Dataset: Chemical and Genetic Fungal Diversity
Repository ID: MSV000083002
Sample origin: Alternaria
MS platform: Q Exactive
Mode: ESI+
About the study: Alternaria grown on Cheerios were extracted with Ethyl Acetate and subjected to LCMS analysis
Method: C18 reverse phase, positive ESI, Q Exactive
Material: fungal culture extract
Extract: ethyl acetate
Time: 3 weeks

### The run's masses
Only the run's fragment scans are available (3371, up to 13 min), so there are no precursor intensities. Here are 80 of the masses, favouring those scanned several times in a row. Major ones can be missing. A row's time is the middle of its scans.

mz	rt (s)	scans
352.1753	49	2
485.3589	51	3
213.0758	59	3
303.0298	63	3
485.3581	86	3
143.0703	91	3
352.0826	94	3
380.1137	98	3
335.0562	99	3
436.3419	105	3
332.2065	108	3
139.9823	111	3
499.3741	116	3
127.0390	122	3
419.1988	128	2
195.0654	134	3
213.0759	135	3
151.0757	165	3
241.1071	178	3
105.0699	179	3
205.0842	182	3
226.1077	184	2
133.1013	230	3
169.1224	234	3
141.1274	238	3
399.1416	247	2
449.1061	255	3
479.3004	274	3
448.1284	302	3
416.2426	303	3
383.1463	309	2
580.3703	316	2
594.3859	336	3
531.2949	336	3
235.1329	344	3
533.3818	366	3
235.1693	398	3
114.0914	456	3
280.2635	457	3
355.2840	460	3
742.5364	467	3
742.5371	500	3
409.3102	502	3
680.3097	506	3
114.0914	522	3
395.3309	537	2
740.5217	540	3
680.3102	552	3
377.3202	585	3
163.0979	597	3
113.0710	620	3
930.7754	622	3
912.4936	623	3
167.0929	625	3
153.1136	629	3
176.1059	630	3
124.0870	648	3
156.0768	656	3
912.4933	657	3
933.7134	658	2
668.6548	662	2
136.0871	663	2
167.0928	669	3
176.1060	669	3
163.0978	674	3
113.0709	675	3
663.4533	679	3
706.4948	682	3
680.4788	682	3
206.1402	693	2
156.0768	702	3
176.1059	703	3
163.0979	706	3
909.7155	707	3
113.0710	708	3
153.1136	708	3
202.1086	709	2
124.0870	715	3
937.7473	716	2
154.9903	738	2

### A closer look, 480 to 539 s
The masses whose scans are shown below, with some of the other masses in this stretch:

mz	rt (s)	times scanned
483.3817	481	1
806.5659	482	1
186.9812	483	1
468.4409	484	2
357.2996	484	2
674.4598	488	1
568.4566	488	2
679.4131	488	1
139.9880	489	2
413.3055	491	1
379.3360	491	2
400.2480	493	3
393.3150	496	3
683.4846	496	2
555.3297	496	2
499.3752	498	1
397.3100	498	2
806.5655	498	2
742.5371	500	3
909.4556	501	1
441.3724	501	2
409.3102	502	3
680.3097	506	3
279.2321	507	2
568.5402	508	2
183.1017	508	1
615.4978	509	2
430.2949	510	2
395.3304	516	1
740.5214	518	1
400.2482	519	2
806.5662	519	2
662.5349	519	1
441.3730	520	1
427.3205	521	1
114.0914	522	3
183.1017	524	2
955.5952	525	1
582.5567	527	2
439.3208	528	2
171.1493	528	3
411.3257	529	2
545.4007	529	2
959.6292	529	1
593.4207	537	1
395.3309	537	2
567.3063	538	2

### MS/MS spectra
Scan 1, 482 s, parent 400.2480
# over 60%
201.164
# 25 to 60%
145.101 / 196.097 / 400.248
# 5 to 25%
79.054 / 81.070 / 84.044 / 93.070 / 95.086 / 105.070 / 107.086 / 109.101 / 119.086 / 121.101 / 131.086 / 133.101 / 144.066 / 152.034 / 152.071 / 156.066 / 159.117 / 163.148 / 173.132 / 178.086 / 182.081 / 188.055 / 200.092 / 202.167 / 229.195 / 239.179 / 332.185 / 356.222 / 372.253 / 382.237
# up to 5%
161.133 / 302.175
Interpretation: C24H33NO4, [M+H]+: Altersetin or an isomer (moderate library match). CC=CC=CC1C=CC2CC(C)CCC2C1(C)C(O)=C1C(=O)C(C(C)O)N=C1O Alternative with the same formula: CC=CC=CC1C=CC2CC(C)CCC2C1(C)C(=O)c1c(O)[nH]c(C(C)O)c1O.
Annotated peaks:
- 79.054 C6H7+
- 81.070 C6H9+
- 84.044 C4H6NO+
- 93.070 C7H9+
- 95.086 C7H11+
- 105.070 C8H9+
- 107.086 C8H11+
- 109.101 C8H13+
- 119.086 C9H11+
- 121.101 C9H13+
- 131.086 C10H11+
- 133.101 C10H13+
- 145.101 C11H13+
- 152.034 C7H6NO3+
- 152.071 C8H10NO2+
- 156.066 C7H10NO3+
- 159.117 C12H15+
- 161.133 C12H17+
- 163.148 C12H19+
- 173.132 C13H17+
- 178.086 C10H12NO2+
- 182.081 C9H12NO3+
- 196.097 C10H14NO3+
- 201.164 C15H21+
- 302.175 C18H24NO3+ (loss of C6H10O)
- 332.185 C19H26NO4+ (loss of C5H8)
- 382.237 C24H32NO3+ (loss of H2O)
- 400.248 precursor

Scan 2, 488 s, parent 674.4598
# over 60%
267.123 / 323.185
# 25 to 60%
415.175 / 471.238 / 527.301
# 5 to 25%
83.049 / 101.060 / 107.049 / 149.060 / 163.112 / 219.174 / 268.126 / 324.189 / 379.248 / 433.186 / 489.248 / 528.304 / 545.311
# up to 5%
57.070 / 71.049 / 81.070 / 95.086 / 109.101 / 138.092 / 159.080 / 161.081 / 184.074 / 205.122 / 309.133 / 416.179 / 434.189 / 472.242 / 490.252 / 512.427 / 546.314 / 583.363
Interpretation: Likely CC(C)(C)c1cc(CCC(=O)OCC(CO)(CO)COC(=O)CCc2cc(C(C)(C)C)c(O)c(C(C)(C)C)c2)cc(C(C)(C)C)c1O (C39H60O8, [M+NH4]+). Confidence 0.77.
Chance of each structure for C39H60O8 [M+NH4]+:
- CC(C)(C)c1cc(CCC(=O)OCC(CO)(CO)COC(=O)CCc2cc(C(C)(C)C)c(O)c(C(C)(C)C)c2)cc(C(C)(C)C)c1O: 0.77
- something else: 0.23
Annotated peaks:
- 83.049 C5H7O+
- 101.060 C5H9O2+
- 107.049 C7H7O+ hydroxybenzyl
- 149.060 C9H9O2+
- 161.081 C7H13O4+
- 163.112 C11H15O+
- 219.174 C15H23O+ (piece *Cc1cc(C(C)(C)C)c(O)c(C(C)(C)C)c1)
- 267.123 C14H19O5+
- 323.185 C18H27O5+
- 379.248 C22H35O5+
- 433.186 C23H29O8+
- 489.248 C27H37O8+
- 545.311 C31H45O8+

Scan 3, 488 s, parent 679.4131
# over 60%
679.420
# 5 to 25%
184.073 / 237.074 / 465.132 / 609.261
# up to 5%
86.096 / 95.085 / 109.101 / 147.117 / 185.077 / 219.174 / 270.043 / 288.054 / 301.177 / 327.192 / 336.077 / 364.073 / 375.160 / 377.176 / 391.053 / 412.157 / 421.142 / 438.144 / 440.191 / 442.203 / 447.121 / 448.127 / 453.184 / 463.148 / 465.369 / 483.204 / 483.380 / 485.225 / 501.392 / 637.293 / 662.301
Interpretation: Elutes with scan 2, and the two masses fit one molecule, C39H60O8, as [M+NH4]+ there and [M+Na]+ here. Going by this scan only: Low-mass fragments fit 147.117 C11H15+, 109.101 C8H13+, 86.096 C5H12N+.

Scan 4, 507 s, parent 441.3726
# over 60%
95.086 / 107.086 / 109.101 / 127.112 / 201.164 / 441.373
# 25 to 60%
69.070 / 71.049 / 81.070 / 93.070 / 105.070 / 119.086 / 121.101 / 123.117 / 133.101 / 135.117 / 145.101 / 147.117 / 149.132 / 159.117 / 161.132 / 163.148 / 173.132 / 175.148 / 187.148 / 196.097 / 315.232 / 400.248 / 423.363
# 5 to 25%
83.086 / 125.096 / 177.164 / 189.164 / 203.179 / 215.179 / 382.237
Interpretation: Ion formula C30H49O2+; adduct and structure open. Confidence 1.00. Class: Prenol lipids.
Annotated peaks:
- 69.070 C5H9+
- 71.049 C4H7O+
- 81.070 C6H9+
- 83.086 C6H11+
- 93.070 C7H9+
- 95.086 C7H11+
- 105.070 C8H9+
- 107.086 C8H11+
- 109.101 C8H13+
- 119.086 C9H11+
- 121.101 C9H13+
- 123.117 C9H15+
- 125.096 C8H13O+
- 127.112 C8H15O+
- 133.101 C10H13+
- 135.117 C10H15+
- 145.101 C11H13+
- 147.117 C11H15+
- 149.132 C11H17+
- 159.117 C12H15+
- 161.132 C12H17+
- 163.148 C12H19+
- 173.132 C13H17+
- 175.148 C13H19+
- 177.164 C13H21+
- 187.148 C14H19+
- 189.164 C14H21+
- 201.164 C15H21+
- 203.179 C15H23+
- 215.179 C16H23+
- 315.232 C21H31O2+
- 423.363 C30H47O+ (loss of H2O)
- 441.373 precursor

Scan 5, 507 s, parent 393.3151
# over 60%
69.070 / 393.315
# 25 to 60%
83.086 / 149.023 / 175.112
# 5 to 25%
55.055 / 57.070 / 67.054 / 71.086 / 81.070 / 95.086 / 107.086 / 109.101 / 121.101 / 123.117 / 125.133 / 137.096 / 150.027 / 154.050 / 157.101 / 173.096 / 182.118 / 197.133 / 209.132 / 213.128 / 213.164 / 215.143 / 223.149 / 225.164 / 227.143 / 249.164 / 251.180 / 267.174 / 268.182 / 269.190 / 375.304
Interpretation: Ion formula C28H41O+; adduct and structure open. Confidence 0.98. Class: Steroids and steroid derivatives.
Chance of each structure for C28H44O3 [M+H-2H2O]+:
- 3beta,5alpha-dihydroxyergosta-7,22-dien-6-one, CC(C)C(C)C=CC(C)C1CCC2C3=CC(=O)C4(O)CC(O)CCC4(C)C3CCC21C: 0.05
- CC(C)C(C)C=CC(C)C1CCC2C3=CC(O)C45CC(O)CCC4(C)C3(CCC21C)O5: 0.05
- CC(C)C(C)C=CC(C)C1CCC2C3(O)C=CC4(O)CC(O)CCC4(C)C3=CCC12C: 0.04
- something else: 0.86
Annotated peaks:
- 55.055 C4H7+
- 57.070 C4H9+
- 67.054 C5H7+
- 69.070 C5H9+
- 71.086 C5H11+
- 81.070 C6H9+
- 83.086 C6H11+
- 95.086 C7H11+
- 107.086 C8H11+
- 109.101 C8H13+
- 121.101 C9H13+
- 123.117 C9H15+
- 125.133 C9H17+
- 137.096 C9H13O+
- 157.101 C12H13+
- 173.096 C12H13O+
- 175.112 C12H15O+
- 197.133 C15H17+
- 209.132 C16H17+
- 213.128 C15H17O+
- 213.164 C16H21+
- 215.143 C15H19O+
- 223.149 C17H19+
- 225.164 C17H21+
- 227.143 C16H19O+
- 249.164 C19H21+
- 251.180 C19H23+
- 267.174 C19H23O+
- 268.182 C19H24O+•
- 269.190 C19H25O+
- 375.304 C28H39+ (loss of H2O)
- 393.315 precursor

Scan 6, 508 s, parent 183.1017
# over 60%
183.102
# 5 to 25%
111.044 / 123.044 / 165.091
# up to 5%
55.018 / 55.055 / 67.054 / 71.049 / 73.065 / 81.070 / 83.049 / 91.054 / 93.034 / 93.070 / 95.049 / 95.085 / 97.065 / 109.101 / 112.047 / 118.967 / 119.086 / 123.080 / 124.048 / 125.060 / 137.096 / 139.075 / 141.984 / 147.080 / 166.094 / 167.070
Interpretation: Ion formula C10H15O3+; adduct and structure open. Confidence 1.00.
Annotated peaks:
- 55.055 C4H7+
- 67.054 C5H7+
- 71.049 C4H7O+
- 73.065 C4H9O+
- 81.070 C6H9+
- 83.049 C5H7O+
- 91.054 C7H7+ (loss of C3H8O3)
- 93.034 C6H5O+ (loss of C4H10O2)
- 93.070 C7H9+ (loss of C3H6O3)
- 95.049 C6H7O+ (loss of C4H8O2)
- 95.085 C7H11+ (loss of C3H4O3)
- 97.065 C6H9O+ (loss of C4H6O2)
- 109.101 C8H13+ (loss of C2H2O3)
- 111.044 C6H7O2+ (loss of C4H8O)
- 119.086 C9H11+ (loss of CH2O2 + H2O)
- 123.044 C7H7O2+ (loss of C3H8O)
- 123.080 C8H11O+ (loss of C2H4O2)
- 125.060 C7H9O2+ (loss of C3H6O)
- 137.096 C9H13O+ (loss of CH2O2)
- 139.075 C8H11O2+ (loss of C2H4O)
- 147.080 C10H11O+ (loss of 2 H2O)
- 165.091 C10H13O2+ (loss of H2O)
- 167.070 C9H11O3+ (loss of CH4)
- 183.102 precursor

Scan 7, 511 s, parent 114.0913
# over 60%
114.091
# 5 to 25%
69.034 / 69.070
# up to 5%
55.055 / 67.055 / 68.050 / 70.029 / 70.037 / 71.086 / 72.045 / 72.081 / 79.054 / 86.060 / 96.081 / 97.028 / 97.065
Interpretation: Ion formula C6H12NO+; adduct and structure open. Confidence 1.00.
Annotated peaks:
- 55.055 C4H7+ (loss of C2H5NO)
- 67.055 C5H7+ (loss of CH5NO)
- 68.050 C4H6N+ (loss of C2H6O)
- 69.034 C4H5O+ (loss of C2H7N)
- 69.070 C5H9+ (loss of CH3NO)
- 70.029 C3H4NO+ (loss of C3H8)
- 71.086 C5H11+ (loss of HNCO)
- 72.045 C3H6NO+ (loss of C3H6)
- 72.081 C4H10N+ (loss of C2H2O)
- 79.054 C6H7+ (loss of H2O + NH3)
- 86.060 C4H8NO+ (loss of C2H4)
- 96.081 C6H10N+ (loss of H2O)
- 97.065 C6H9O+ (loss of NH3)
- 114.091 precursor

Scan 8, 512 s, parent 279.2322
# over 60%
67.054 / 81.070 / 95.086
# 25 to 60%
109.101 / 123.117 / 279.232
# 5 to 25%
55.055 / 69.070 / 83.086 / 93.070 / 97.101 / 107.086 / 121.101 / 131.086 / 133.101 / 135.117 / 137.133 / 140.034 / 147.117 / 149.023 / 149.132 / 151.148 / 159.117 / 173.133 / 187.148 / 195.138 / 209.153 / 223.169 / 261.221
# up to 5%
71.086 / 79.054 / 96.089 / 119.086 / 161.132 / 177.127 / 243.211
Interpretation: Ion formula C18H31O2+; adduct and structure open. Confidence 1.00.
Annotated peaks:
- 55.055 C4H7+
- 67.054 C5H7+
- 69.070 C5H9+
- 71.086 C5H11+
- 79.054 C6H7+
- 81.070 C6H9+
- 83.086 C6H11+
- 93.070 C7H9+
- 95.086 C7H11+
- 97.101 C7H13+
- 107.086 C8H11+
- 109.101 C8H13+
- 119.086 C9H11+
- 121.101 C9H13+
- 123.117 C9H15+
- 131.086 C10H11+
- 133.101 C10H13+
- 135.117 C10H15+
- 137.133 C10H17+
- 147.117 C11H15+
- 149.132 C11H17+
- 151.148 C11H19+
- 161.132 C12H17+
- 177.127 C12H17O+
- 195.138 C12H19O2+ (loss of C6H12)
- 209.153 C13H21O2+ (loss of C5H10)
- 223.169 C14H23O2+ (loss of C4H8)
- 243.211 C18H27+ (loss of 2 H2O)
- 261.221 C18H29O+ (loss of H2O)
- 279.232 precursor

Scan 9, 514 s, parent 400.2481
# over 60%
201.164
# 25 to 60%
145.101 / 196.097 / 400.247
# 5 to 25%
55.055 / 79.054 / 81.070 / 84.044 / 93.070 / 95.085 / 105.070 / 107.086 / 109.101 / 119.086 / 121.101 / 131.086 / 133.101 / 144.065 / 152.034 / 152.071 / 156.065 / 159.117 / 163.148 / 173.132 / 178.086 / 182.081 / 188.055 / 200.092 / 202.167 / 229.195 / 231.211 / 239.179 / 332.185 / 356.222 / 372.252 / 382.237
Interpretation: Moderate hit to Altersetin, CC=CC=CC1C=CC2CC(C)CCC2C1(C)C(O)=C1C(=O)C(C(C)O)N=C1O; C24H33NO4 as [M+H]+. The formula is firmer than the structure. The spectrum does not separate it from CC=CC=CC1C=CC2CC(C)CCC2C1(C)C(=O)c1c(O)[nH]c(C(C)O)c1O.
Annotated peaks:
- 79.054 C6H7+
- 81.070 C6H9+
- 84.044 C4H6NO+
- 93.070 C7H9+
- 95.085 C7H11+
- 105.070 C8H9+
- 107.086 C8H11+
- 109.101 C8H13+
- 119.086 C9H11+
- 121.101 C9H13+
- 131.086 C10H11+
- 133.101 C10H13+
- 145.101 C11H13+
- 152.034 C7H6NO3+
- 152.071 C8H10NO2+
- 156.065 C7H10NO3+
- 159.117 C12H15+
- 163.148 C12H19+
- 173.132 C13H17+
- 178.086 C10H12NO2+
- 182.081 C9H12NO3+
- 196.097 C10H14NO3+
- 201.164 C15H21+
- 332.185 C19H26NO4+ (loss of C5H8)
- 382.237 C24H32NO3+ (loss of H2O)
- 400.247 precursor

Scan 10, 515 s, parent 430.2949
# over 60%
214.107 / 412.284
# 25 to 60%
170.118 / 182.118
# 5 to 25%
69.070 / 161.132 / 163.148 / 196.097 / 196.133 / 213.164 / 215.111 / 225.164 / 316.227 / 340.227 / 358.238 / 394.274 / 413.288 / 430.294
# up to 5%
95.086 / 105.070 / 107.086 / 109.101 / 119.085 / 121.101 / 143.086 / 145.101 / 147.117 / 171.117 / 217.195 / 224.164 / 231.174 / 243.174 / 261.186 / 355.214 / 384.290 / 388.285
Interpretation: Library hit: CCC(C)c1c(O)c(C(=O)C2C3C(C)CC(C)CC3C=CC2C2(C)OC2C)c(O)n1C; C26H39NO4; [M+H]+.
Annotated peaks:
- 69.070 C5H9+
- 95.086 C7H11+
- 105.070 C8H9+
- 107.086 C8H11+
- 109.101 C8H13+
- 119.085 C9H11+
- 121.101 C9H13+
- 143.086 C11H11+
- 145.101 C11H13+
- 147.117 C11H15+
- 161.132 C12H17+
- 163.148 C12H19+
- 170.118 C9H16NO2+ (piece *c1c(O)c(C(C)CC)n(C)c1O)
- 171.117 C13H15+
- 182.118 C10H16NO2+
- 196.097 C10H14NO3+ (piece *C(=O)c1c(O)c(C(C)CC)n(C)c1O)
- 196.133 C11H18NO2+
- 213.164 C16H21+
- 214.107 C10H16NO4+
- 217.195 C16H25+
- 224.164 C13H22NO2+
- 225.164 C17H21+
- 231.174 C16H23O+
- 243.174 C17H23O+
- 261.186 C17H25O2+ (piece *C(=O)C1C2C(C)CC(C)CC2C=CC1C1(C)OC1C)
- 316.227 C20H30NO2+
- 340.227 C22H30NO2+ (loss of C4H10O2)
- 358.238 C22H32NO3+ (piece *C1C=CC2CC(C)CC(C)C2C1C(=O)c1c(O)c(C(C)CC)n(C)c1O)
- 384.290 C25H38NO2+ (loss of CH2O2)
- 388.285 C24H38NO3+ (loss of C2H2O)
- 394.274 C26H36NO2+ (loss of 2 H2O)
- 412.284 C26H38NO3+ (loss of H2O)
- 430.294 precursor

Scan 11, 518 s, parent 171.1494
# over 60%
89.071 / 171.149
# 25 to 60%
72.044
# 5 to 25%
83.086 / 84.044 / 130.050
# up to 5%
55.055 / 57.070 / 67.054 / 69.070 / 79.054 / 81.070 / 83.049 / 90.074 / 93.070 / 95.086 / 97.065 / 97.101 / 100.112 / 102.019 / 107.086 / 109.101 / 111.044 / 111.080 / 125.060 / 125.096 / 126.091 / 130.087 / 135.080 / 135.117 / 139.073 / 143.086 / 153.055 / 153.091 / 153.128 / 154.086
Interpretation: C9H19N2O+; most likely C9H18N2O as [M+H]+. No structure assigned. Confidence 0.94.
Chance of each structure for C9H18N2O [M+H]+:
- 3-Cyclohexyl-1,1-dimethylurea, CN(C)C(=O)NC1CCCCC1: 0.14
- something else: 0.86
Annotated peaks:
- 55.055 C4H7+
- 57.070 C4H9+
- 69.070 C5H9+
- 72.044 C3H6NO+ (loss of C6H13N)
- 81.070 C6H9+ (loss of C3H10N2O)
- 83.086 C6H11+ (loss of C3H8N2O)
- 84.044 C4H6NO+ (loss of C5H13N)
- 89.071 C3H9N2O+ (loss of C6H10)
- 100.112 C6H14N+ (loss of C3H5NO)
- 107.086 C8H11+
- 109.101 C8H13+ (loss of CH6N2O)
- 111.080 C7H11O+ (loss of C2H8N2)
- 125.096 C8H13O+ (loss of CH6N2)
- 171.149 precursor

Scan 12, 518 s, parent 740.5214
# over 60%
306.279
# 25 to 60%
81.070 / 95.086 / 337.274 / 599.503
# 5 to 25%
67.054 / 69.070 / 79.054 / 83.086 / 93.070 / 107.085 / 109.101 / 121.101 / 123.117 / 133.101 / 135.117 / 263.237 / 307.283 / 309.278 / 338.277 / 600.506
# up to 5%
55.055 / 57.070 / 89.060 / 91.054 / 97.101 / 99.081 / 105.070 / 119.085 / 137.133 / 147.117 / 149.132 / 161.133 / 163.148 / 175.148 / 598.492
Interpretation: Level 3: PE 36:4 | C41H74NO8P | [M+H]+. Only the total of carbons and double bonds is known.
Annotated peaks:
- 55.055 C4H7+
- 67.054 C5H7+
- 69.070 C5H9+
- 79.054 C6H7+
- 81.070 C6H9+
- 83.086 C6H11+
- 93.070 C7H9+
- 95.086 C7H11+
- 97.101 C7H13+
- 107.085 C8H11+
- 109.101 C8H13+
- 121.101 C9H13+
- 123.117 C9H15+
- 133.101 C10H13+
- 135.117 C10H15+
- 147.117 C11H15+
- 263.237 C18H31O+
- 306.279 C20H36NO+
- 309.278 C20H37O2+
- 337.274 C21H37O3+
- 599.503 C39H67O4+

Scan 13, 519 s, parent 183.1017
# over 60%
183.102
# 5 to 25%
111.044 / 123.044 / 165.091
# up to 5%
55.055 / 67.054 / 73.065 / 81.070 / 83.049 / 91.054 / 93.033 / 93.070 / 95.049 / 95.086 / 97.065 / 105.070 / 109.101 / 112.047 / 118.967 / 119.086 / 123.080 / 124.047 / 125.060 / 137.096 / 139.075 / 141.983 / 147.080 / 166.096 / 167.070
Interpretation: Ion formula C10H15O3+; adduct and structure open. Confidence 1.00.
Annotated peaks:
- 55.055 C4H7+
- 67.054 C5H7+
- 73.065 C4H9O+
- 81.070 C6H9+
- 83.049 C5H7O+
- 91.054 C7H7+ (loss of C3H8O3)
- 93.033 C6H5O+ (loss of C4H10O2)
- 93.070 C7H9+ (loss of C3H6O3)
- 95.049 C6H7O+ (loss of C4H8O2)
- 95.086 C7H11+ (loss of C3H4O3)
- 97.065 C6H9O+ (loss of C4H6O2)
- 105.070 C8H9+ (loss of C2H6O3)
- 109.101 C8H13+ (loss of C2H2O3)
- 111.044 C6H7O2+ (loss of C4H8O)
- 119.086 C9H11+ (loss of CH2O2 + H2O)
- 123.044 C7H7O2+ (loss of C3H8O)
- 123.080 C8H11O+ (loss of C2H4O2)
- 125.060 C7H9O2+ (loss of C3H6O)
- 137.096 C9H13O+ (loss of CH2O2)
- 139.075 C8H11O2+ (loss of C2H4O)
- 147.080 C10H11O+ (loss of 2 H2O)
- 165.091 C10H13O2+ (loss of H2O)
- 167.070 C9H11O3+ (loss of CH4)
- 183.102 precursor

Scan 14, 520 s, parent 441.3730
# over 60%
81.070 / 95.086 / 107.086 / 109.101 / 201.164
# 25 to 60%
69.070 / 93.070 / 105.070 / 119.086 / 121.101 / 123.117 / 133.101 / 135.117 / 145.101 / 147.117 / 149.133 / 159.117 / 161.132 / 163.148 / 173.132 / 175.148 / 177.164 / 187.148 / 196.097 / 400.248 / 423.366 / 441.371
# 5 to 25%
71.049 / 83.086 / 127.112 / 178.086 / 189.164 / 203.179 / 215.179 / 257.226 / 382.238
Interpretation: C30H49O2+; most likely C30H48O2 as [M+H]+. No structure assigned. Confidence 0.84.
Chance of each structure for C30H48O2 [M+H]+:
- 22-Hydoxy-2-hopen-1-one, CC(C)(O)C1CCC2(C)C1CCC1(C)C2CCC2C3(C)C(=O)C=CC(C)(C)C3CCC21C: 0.07
- C=C(C)C(O)CCC(C)=C1CCC2(C)C3CCC4C(C)(C)C(O)CCC45CC35CCC12C: 0.03
- something else: 0.90
Annotated peaks:
- 69.070 C5H9+
- 71.049 C4H7O+
- 81.070 C6H9+
- 83.086 C6H11+
- 93.070 C7H9+
- 95.086 C7H11+
- 105.070 C8H9+
- 107.086 C8H11+
- 109.101 C8H13+
- 119.086 C9H11+
- 121.101 C9H13+
- 123.117 C9H15+
- 127.112 C8H15O+
- 133.101 C10H13+
- 135.117 C10H15+
- 145.101 C11H13+
- 147.117 C11H15+
- 149.133 C11H17+
- 159.117 C12H15+
- 161.132 C12H17+
- 163.148 C12H19+
- 173.132 C13H17+
- 175.148 C13H19+
- 177.164 C13H21+
- 187.148 C14H19+
- 189.164 C14H21+
- 201.164 C15H21+
- 203.179 C15H23+
- 215.179 C16H23+
- 257.226 C19H29+
- 441.371 precursor

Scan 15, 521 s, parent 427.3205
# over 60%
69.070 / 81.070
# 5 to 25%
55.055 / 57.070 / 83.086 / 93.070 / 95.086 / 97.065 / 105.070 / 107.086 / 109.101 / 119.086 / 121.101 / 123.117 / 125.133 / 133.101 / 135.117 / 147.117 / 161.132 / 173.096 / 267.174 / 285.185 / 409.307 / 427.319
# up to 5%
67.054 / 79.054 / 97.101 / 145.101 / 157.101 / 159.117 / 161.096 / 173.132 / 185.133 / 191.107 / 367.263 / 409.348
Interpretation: Level 3: related to the [M+H]+ ion of Ergosterol peroxide, CC(C)C(C)C=CC(C)C1CCC2C1(C)CCC1C23C=CC2(CC(O)CCC12C)OO3, with -H2 (-2.0157 Da). Ion C28H43O3+, neutral C28H42O3. Treat the relationship as a lead only.
Annotated peaks:
- 55.055 C4H7+
- 57.070 C4H9+
- 67.054 C5H7+
- 69.070 C5H9+
- 79.054 C6H7+
- 81.070 C6H9+
- 83.086 C6H11+
- 93.070 C7H9+
- 95.086 C7H11+
- 97.101 C7H13+
- 105.070 C8H9+
- 107.086 C8H11+
- 109.101 C8H13+
- 119.086 C9H11+
- 121.101 C9H13+
- 123.117 C9H15+
- 133.101 C10H13+
- 135.117 C10H15+
- 145.101 C11H13+
- 147.117 C11H15+
- 157.101 C12H13+
- 159.117 C12H15+
- 161.096 C11H13O+
- 161.132 C12H17+
- 173.096 C12H13O+
- 173.132 C13H17+
- 185.133 C14H17+
- 191.107 C12H15O2+
- 267.174 C19H23O+
- 427.319 precursor

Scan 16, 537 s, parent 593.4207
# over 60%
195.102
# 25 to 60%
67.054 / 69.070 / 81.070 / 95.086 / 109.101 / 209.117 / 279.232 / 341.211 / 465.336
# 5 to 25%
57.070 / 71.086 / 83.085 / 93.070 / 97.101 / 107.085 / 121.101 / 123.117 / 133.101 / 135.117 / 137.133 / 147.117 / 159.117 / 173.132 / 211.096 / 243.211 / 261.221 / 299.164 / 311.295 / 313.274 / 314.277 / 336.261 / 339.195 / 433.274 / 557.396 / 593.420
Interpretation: Ion formula probably C38H57O5+. Confidence 0.76.
Annotated peaks:
- 57.070 C4H9+
- 67.054 C5H7+
- 69.070 C5H9+
- 71.086 C5H11+
- 81.070 C6H9+
- 83.085 C6H11+
- 93.070 C7H9+
- 95.086 C7H11+
- 97.101 C7H13+
- 107.085 C8H11+
- 109.101 C8H13+
- 121.101 C9H13+
- 123.117 C9H15+
- 133.101 C10H13+
- 135.117 C10H15+
- 137.133 C10H17+
- 147.117 C11H15+
- 159.117 C12H15+
- 173.132 C13H17+
- 195.102 C11H15O3+
- 209.117 C12H17O3+
- 211.096 C11H15O4+
- 243.211 C18H27+
- 261.221 C18H29O+
- 279.232 C18H31O2+
- 299.164 C19H23O3+
- 311.295 C20H39O2+
- 313.274 C19H37O3+
- 339.195 C22H27O3+
- 341.211 C22H29O3+
- 433.274 C29H37O3+
- 465.336 C31H45O3+
- 593.420 precursor

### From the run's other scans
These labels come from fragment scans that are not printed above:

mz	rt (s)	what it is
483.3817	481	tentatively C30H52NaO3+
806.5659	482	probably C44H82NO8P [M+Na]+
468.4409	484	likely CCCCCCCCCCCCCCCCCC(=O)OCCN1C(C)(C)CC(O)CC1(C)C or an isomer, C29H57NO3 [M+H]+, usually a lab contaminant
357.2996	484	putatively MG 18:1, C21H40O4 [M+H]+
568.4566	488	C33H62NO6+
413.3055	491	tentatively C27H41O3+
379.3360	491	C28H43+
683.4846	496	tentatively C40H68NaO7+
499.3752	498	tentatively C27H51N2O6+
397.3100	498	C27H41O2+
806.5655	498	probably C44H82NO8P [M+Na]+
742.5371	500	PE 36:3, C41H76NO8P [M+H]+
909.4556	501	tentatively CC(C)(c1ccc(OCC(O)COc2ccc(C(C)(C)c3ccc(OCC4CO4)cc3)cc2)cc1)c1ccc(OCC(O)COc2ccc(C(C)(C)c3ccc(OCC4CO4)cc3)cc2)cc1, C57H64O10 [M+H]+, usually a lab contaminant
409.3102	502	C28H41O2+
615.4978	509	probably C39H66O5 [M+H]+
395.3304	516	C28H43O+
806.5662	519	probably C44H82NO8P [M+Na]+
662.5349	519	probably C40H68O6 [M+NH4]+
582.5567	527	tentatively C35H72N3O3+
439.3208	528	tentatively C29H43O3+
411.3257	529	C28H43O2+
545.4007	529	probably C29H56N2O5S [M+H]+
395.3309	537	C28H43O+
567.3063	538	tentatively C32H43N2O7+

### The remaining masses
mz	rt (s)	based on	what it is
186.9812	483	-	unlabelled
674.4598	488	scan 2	likely CC(C)(C)c1cc(CCC(=O)OCC(CO)(CO)COC(=O)CCc2cc(C(C)(C)C)c(O)c(C(C)(C)C)c2)cc(C(C)(C)C)c1O, C39H60O8 [M+NH4]+, usually a lab contaminant
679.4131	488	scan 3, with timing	probably [M+Na]+ of the molecule that gives 674.4598 (C39H60O8), usually a lab contaminant
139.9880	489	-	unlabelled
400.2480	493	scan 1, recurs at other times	tentatively Altersetin or an isomer, C24H33NO4 [M+H]+ (perhaps background, or a peak's tail)
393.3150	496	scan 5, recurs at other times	C28H41O+ (perhaps background, or a peak's tail)
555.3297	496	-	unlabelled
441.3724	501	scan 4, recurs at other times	C30H49O2+ (perhaps background, or a peak's tail)
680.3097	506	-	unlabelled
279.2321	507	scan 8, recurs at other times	C18H31O2+ (perhaps background, or a peak's tail)
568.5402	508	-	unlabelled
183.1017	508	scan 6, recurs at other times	C10H15O3+ (perhaps background, or a peak's tail)
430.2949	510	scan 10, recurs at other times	putatively CCC(C)c1c(O)c(C(=O)C2C3C(C)CC(C)CC3C=CC2C2(C)OC2C)c(O)n1C, C26H39NO4 [M+H]+ (perhaps background, or a peak's tail)
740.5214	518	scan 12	PE 36:4, C41H74NO8P [M+H]+
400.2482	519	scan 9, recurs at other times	tentatively Altersetin or an isomer, C24H33NO4 [M+H]+ (perhaps background, or a peak's tail)
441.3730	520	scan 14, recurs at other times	probably C30H48O2 [M+H]+ (perhaps background, or a peak's tail)
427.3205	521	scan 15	probably C28H42O3 [M+H]+
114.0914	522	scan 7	C6H12NO+
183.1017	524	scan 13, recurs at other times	C10H15O3+ (perhaps background, or a peak's tail)
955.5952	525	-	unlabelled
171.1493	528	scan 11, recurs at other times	probably C9H18N2O [M+H]+ (perhaps background, or a peak's tail)
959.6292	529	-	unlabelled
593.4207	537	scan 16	tentatively C38H57O5+

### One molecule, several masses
- At 488 s, 2 masses probably come from one molecule, likely CC(C)(C)c1cc(CCC(=O)OCC(CO)(CO)COC(=O)CCc2cc(C(C)(C)C)c(O)c(C(C)(C)C)c2)cc(C(C)(C)C)c1O (C39H60O8), usually a lab contaminant: 674.4598 [M+NH4]+ and 679.4131 [M+Na]+.